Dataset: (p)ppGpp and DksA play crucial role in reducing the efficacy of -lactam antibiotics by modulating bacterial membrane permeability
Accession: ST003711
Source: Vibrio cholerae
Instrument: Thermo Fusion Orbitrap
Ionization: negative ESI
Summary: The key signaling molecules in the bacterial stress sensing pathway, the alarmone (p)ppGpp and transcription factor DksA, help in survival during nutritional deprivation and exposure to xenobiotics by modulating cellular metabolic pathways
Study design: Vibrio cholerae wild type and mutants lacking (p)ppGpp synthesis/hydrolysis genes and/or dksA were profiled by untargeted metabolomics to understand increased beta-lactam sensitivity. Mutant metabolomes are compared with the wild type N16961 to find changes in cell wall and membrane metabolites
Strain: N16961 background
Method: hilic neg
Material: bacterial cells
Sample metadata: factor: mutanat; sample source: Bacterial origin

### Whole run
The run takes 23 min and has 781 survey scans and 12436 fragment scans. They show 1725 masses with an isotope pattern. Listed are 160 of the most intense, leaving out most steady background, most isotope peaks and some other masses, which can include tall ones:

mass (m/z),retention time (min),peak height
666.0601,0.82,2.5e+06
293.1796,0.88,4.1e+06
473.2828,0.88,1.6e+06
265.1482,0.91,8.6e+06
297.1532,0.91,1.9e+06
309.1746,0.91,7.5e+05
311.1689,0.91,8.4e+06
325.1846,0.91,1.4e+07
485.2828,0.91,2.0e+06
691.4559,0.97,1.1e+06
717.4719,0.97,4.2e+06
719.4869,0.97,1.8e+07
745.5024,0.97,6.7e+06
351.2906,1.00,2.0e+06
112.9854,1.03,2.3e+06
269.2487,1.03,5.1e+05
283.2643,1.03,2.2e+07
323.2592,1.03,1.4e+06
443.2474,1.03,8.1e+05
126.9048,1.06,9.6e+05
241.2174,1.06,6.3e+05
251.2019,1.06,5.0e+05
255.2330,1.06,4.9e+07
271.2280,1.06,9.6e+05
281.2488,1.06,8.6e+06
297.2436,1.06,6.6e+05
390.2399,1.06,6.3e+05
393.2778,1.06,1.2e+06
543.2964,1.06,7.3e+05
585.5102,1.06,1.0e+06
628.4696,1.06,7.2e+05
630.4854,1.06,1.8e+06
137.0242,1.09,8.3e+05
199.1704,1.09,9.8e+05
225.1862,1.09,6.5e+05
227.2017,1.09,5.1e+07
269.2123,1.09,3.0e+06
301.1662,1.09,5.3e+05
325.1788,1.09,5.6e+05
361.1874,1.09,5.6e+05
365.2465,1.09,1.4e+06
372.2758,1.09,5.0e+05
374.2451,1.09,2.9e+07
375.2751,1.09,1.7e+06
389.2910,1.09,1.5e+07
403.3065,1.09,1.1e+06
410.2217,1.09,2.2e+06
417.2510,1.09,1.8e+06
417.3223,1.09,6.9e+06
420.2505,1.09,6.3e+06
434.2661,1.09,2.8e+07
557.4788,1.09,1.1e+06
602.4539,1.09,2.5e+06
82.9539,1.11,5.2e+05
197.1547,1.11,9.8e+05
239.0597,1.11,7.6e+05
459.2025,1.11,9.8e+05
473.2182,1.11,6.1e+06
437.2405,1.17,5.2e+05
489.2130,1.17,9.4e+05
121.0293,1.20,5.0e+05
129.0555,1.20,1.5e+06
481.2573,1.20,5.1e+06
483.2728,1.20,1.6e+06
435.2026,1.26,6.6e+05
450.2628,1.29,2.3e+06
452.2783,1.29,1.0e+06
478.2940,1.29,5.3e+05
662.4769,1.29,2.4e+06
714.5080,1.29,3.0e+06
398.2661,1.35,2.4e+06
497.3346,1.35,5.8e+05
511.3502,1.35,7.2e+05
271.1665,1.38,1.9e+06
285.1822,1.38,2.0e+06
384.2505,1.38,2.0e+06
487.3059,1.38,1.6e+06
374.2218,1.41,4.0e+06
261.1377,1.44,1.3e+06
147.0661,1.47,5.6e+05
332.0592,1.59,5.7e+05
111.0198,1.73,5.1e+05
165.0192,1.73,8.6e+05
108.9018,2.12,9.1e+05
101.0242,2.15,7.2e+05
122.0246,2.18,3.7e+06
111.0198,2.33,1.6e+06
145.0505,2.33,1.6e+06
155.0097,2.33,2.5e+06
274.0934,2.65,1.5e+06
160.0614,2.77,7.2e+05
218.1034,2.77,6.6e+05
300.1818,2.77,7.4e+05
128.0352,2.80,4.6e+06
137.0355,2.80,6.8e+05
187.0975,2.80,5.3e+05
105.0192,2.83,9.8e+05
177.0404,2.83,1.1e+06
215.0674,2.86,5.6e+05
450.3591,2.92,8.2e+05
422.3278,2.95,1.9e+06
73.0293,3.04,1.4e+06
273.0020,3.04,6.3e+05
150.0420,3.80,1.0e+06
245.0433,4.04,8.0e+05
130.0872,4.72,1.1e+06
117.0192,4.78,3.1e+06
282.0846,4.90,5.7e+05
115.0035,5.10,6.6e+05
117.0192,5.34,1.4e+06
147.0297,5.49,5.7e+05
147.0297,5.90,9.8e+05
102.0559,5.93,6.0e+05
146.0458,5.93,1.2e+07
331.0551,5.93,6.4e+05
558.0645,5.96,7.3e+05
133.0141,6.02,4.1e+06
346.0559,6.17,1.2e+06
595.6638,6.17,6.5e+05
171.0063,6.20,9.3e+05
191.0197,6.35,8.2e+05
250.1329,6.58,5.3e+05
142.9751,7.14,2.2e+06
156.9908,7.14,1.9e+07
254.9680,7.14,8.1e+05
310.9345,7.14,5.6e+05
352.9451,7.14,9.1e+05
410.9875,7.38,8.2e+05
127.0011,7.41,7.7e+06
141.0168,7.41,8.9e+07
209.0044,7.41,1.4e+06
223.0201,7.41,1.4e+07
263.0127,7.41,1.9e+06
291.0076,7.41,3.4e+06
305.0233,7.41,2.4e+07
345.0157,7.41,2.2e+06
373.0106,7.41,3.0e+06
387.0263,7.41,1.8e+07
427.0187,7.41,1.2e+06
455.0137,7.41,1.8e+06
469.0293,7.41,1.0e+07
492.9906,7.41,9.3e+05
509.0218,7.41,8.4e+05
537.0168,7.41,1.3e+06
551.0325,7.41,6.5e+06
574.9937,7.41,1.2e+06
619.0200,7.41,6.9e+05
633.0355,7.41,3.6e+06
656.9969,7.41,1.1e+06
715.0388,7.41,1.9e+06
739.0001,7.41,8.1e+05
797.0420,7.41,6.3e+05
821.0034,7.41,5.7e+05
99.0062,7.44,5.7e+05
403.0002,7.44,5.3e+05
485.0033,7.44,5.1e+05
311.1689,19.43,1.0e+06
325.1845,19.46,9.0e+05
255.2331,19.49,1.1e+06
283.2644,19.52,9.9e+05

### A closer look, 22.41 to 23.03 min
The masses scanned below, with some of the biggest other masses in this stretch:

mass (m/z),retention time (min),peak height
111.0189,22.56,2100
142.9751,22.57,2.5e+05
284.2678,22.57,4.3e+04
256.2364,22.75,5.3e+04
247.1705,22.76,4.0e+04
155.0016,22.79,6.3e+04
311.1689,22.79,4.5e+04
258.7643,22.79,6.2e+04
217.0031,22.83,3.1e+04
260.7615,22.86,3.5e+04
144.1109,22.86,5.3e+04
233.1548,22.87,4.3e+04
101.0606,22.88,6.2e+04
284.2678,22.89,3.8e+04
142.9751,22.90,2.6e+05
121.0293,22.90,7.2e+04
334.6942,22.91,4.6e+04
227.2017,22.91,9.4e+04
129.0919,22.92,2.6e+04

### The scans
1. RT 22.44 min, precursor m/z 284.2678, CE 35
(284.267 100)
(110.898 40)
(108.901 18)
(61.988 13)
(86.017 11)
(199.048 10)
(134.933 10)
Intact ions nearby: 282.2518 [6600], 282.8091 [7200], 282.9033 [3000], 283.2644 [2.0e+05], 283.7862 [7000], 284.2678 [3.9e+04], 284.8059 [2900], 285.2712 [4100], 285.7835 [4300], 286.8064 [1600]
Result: The ion is C18H35O2-. What was isolated is the M+1 isotope of that ion.

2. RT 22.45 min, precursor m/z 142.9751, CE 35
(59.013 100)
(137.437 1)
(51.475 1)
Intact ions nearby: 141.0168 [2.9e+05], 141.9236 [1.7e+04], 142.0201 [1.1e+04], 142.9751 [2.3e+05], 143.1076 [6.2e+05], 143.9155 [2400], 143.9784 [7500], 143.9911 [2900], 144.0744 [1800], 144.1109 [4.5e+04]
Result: Tentative composition C2H4ClO5-. This ion alone may not settle the call. (p = 0.88) The spectrum may be mixed.

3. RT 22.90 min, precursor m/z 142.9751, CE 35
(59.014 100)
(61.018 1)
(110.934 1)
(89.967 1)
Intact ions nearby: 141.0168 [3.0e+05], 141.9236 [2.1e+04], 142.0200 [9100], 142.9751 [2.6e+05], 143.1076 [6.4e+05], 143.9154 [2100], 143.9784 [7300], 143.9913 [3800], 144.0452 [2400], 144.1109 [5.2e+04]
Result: Tentative composition C2H4ClO5-. This ion alone may not settle the call. (p = 0.70) The spectrum may be mixed.

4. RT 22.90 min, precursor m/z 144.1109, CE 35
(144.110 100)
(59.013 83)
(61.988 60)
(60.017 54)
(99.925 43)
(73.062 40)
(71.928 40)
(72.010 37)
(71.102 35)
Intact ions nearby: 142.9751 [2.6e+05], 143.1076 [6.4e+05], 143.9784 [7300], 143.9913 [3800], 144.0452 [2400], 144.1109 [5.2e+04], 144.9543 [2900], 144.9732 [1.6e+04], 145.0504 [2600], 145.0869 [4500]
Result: The ion is C8H15O2-. What was isolated is the M+1 isotope of that ion.

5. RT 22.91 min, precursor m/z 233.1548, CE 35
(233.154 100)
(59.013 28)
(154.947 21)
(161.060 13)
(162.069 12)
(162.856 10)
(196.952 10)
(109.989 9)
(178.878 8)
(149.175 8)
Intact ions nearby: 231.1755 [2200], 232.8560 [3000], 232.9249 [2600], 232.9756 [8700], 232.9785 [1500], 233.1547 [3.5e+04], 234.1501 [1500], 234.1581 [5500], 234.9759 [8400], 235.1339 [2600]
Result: The ion is C15H21O2-.

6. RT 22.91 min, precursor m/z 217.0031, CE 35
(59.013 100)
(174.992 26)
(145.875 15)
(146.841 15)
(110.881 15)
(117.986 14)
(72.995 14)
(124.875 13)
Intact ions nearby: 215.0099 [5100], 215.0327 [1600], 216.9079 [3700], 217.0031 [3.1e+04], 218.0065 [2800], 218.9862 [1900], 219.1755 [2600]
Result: Mass differences fit C2H2O to 174.992. Candidate ion formulas, none certain: C4H11O6P2- 0.12. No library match.

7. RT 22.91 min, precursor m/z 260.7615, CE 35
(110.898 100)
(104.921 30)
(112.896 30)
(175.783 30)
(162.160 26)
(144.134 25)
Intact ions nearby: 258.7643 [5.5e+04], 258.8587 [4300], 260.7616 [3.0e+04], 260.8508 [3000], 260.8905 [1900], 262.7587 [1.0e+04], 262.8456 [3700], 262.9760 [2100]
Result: Reads as inorganic or metal-containing ion. (p = 0.65)

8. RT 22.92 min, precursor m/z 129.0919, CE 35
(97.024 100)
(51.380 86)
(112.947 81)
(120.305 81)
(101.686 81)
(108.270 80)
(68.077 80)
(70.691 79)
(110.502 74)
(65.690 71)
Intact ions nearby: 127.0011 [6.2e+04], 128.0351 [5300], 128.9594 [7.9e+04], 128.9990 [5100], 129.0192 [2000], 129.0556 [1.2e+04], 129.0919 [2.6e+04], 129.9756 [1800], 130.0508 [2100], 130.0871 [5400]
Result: Tentative composition C7H13O2-. Much of the strong signal is not assigned to this ion. The spectrum may be mixed.

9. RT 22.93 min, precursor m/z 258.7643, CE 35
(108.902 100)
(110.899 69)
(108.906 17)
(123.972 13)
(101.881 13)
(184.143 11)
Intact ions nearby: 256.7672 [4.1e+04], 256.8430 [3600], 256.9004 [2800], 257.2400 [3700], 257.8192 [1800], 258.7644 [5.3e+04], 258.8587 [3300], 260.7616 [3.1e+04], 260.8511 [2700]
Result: Reads as inorganic or metal-containing ion. A better scan would help confirm this. (p = 0.78)

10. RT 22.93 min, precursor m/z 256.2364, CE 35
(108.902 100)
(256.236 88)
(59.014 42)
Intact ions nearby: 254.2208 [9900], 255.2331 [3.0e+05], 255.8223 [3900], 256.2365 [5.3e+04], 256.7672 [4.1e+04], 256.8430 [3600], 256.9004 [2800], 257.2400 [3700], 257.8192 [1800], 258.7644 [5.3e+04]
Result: The ion is C16H31O2-. What was isolated is the M+1 isotope of that ion.

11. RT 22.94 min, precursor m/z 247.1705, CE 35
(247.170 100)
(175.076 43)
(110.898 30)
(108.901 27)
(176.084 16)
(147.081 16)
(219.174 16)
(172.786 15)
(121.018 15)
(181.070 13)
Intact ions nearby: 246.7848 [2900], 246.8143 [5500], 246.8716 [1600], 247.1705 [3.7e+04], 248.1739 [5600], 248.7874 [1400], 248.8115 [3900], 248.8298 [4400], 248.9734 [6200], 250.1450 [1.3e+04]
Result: Tentative composition C16H23O2-.

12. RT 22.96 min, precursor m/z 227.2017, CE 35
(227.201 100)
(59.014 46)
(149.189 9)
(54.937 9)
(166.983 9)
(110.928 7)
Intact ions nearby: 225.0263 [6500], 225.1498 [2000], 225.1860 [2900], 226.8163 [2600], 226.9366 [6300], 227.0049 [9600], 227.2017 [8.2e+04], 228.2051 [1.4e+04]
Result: Likely formula C14H28O2 ([M-H]-, ion C14H27O2-). (p = 0.75).
Fragment ions:
  59.014: C2H3O2-
  227.201: C14H27O2- precursor
Ranked candidates for C14H28O2 [M-H]-:
  Dodecyl acetate, CCCCCCCCCCCCOC(C)=O (0.25)
  dodecan-6-yl acetate, CCCCCCC(CCCCC)OC(C)=O (0.04)
  10-methylundecyl acetate, CC(=O)OCCCCCCCCCC(C)C (0.04)
  not listed (0.67)

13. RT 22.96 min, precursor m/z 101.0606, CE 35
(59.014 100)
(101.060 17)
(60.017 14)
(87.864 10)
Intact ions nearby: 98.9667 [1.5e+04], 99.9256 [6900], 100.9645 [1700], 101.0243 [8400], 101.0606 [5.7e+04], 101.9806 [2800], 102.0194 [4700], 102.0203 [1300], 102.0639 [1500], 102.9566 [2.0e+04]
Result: Tentative composition C5H9O2-. (p = 0.69).
Fragment ions:
  59.014: C2H3O2- loss of C3H6
  101.060: C5H9O2- precursor

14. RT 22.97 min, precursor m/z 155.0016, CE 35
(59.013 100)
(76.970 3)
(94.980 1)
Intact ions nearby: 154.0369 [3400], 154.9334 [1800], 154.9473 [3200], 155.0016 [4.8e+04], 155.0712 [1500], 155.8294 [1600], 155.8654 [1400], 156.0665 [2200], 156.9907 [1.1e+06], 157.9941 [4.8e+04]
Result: Tentative composition C3H7O5S-. This spectrum alone may not be enough to confirm it. (p = 0.84).
Fragment ions:
  59.013: C2H3O2- loss of CH4O3S
Ranked candidates for C3H8O5S [M-H]-:
  LLQ, O=S(=O)(O)CC(O)CO (0.45)
  2,2-dihydroxypropane-1-sulfonic acid, CC(O)(O)CS(=O)(=O)O (0.03)
  not listed (0.52)

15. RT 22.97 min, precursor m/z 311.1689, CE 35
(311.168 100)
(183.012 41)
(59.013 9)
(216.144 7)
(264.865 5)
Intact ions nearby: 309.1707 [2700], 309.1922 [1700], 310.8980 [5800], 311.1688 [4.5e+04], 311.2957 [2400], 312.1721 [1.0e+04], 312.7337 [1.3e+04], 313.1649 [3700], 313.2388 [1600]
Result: Likely formula C17H28O3S ([M-H]-, ion C17H27O3S-). (p = 0.93). Likely class: Benzene and substituted derivatives. A better scan would help confirm this.
Fragment ions:
  59.013: C2H3O2-
  183.012: C8H7O3S-
  311.168: C17H27O3S- precursor
Ranked candidates for C17H28O3S [M-H]-:
  4-undecan-3-ylbenzenesulfonic acid, CCCCCCCCC(CC)c1ccc(S(=O)(=O)O)cc1 (0.12)
  4-undecan-6-ylbenzenesulfonic acid, CCCCCC(CCCCC)c1ccc(S(=O)(=O)O)cc1 (0.10)
  C11-LAS, CCCCCCC(CCCC)c1ccc(S(=O)(=O)O)cc1 (0.06)
  4-undecan-2-ylbenzenesulfonic acid, CCCCCCCCCC(C)c1ccc(S(=O)(=O)O)cc1 (0.06)
  not listed (0.66)

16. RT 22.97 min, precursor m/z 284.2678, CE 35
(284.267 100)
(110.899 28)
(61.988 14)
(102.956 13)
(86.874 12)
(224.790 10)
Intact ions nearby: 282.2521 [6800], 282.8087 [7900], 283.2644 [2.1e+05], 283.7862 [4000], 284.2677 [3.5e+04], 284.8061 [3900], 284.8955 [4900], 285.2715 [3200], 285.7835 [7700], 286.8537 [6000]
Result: Tentative composition C18H35O2-. What was isolated is the M+1 isotope of that ion.

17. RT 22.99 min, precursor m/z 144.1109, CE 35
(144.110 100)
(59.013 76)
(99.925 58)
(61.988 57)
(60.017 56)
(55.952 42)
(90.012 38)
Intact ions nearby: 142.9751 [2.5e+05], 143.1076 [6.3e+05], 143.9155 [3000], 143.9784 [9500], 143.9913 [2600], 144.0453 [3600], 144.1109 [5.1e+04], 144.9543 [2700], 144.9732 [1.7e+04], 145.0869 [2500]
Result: The ion is C8H15O2-. What was isolated is the M+1 isotope of that ion.

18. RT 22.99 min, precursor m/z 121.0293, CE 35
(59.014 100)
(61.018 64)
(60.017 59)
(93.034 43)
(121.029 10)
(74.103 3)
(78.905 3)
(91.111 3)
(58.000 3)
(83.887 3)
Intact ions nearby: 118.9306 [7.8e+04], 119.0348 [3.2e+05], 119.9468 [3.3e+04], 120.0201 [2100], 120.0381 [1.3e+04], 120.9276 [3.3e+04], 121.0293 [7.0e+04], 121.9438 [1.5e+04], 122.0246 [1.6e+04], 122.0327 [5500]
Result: Likely formula C7H6O2 ([M-H]-, ion C7H5O2-).

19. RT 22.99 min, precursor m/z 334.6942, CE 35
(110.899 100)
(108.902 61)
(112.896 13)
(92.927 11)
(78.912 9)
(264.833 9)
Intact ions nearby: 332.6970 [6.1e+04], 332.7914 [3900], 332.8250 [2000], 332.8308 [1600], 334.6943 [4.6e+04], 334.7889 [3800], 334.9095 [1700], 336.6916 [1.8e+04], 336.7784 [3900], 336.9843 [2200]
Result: Reads as inorganic or metal-containing ion. (p = 0.80)

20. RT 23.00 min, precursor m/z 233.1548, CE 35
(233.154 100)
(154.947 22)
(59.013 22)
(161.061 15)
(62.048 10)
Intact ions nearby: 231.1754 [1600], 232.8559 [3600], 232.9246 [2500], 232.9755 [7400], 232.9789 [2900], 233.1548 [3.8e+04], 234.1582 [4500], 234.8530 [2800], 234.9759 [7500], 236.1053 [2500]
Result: The ion is C15H21O2-. (p = 0.98).
Fragment ions:
  59.013: C2H3O2-
  161.061: C10H9O2- loss of C5H12
  233.154: C15H21O2- precursor

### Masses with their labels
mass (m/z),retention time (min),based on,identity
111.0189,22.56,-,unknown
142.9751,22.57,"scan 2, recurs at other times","tentatively C2H4ClO5- (the spectrum may be mixed) (perhaps background, or a peak's tail)"
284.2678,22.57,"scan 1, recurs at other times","perhaps an isotope peak of C18H35O2- (perhaps background, or a peak's tail)"
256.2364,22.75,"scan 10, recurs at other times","perhaps an isotope peak of C16H31O2- (perhaps background, or a peak's tail)"
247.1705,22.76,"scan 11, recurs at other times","tentatively C16H23O2- (perhaps background, or a peak's tail)"
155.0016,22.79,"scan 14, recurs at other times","tentatively C3H7O5S- (perhaps background, or a peak's tail)"
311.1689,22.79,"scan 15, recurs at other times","probably C17H28O3S [M-H]- (perhaps background, or a peak's tail)"
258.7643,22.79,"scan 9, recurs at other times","probably an inorganic or metal-containing ion (perhaps background, or a peak's tail)"
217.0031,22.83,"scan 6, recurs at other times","unknown (perhaps background, or a peak's tail)"
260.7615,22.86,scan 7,probably an inorganic or metal-containing ion
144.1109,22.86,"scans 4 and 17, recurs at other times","perhaps an isotope peak of C8H15O2- (perhaps background, or a peak's tail)"
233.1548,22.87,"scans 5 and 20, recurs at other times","probably C15H21O2- (perhaps background, or a peak's tail)"
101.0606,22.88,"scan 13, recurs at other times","tentatively C5H9O2- (perhaps background, or a peak's tail)"
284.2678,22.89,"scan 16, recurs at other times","perhaps an isotope peak of C18H35O2- (perhaps background, or a peak's tail)"
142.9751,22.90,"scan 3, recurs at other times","tentatively C2H4ClO5- (the spectrum may be mixed) (perhaps background, or a peak's tail)"
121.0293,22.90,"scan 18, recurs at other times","probably C7H6O2 [M-H]- (perhaps background, or a peak's tail)"
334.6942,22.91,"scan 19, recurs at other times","probably an inorganic or metal-containing ion (perhaps background, or a peak's tail)"
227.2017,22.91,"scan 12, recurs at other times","probably C14H28O2 [M-H]- (perhaps background, or a peak's tail)"
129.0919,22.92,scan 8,tentatively C7H13O2- (the spectrum may be mixed)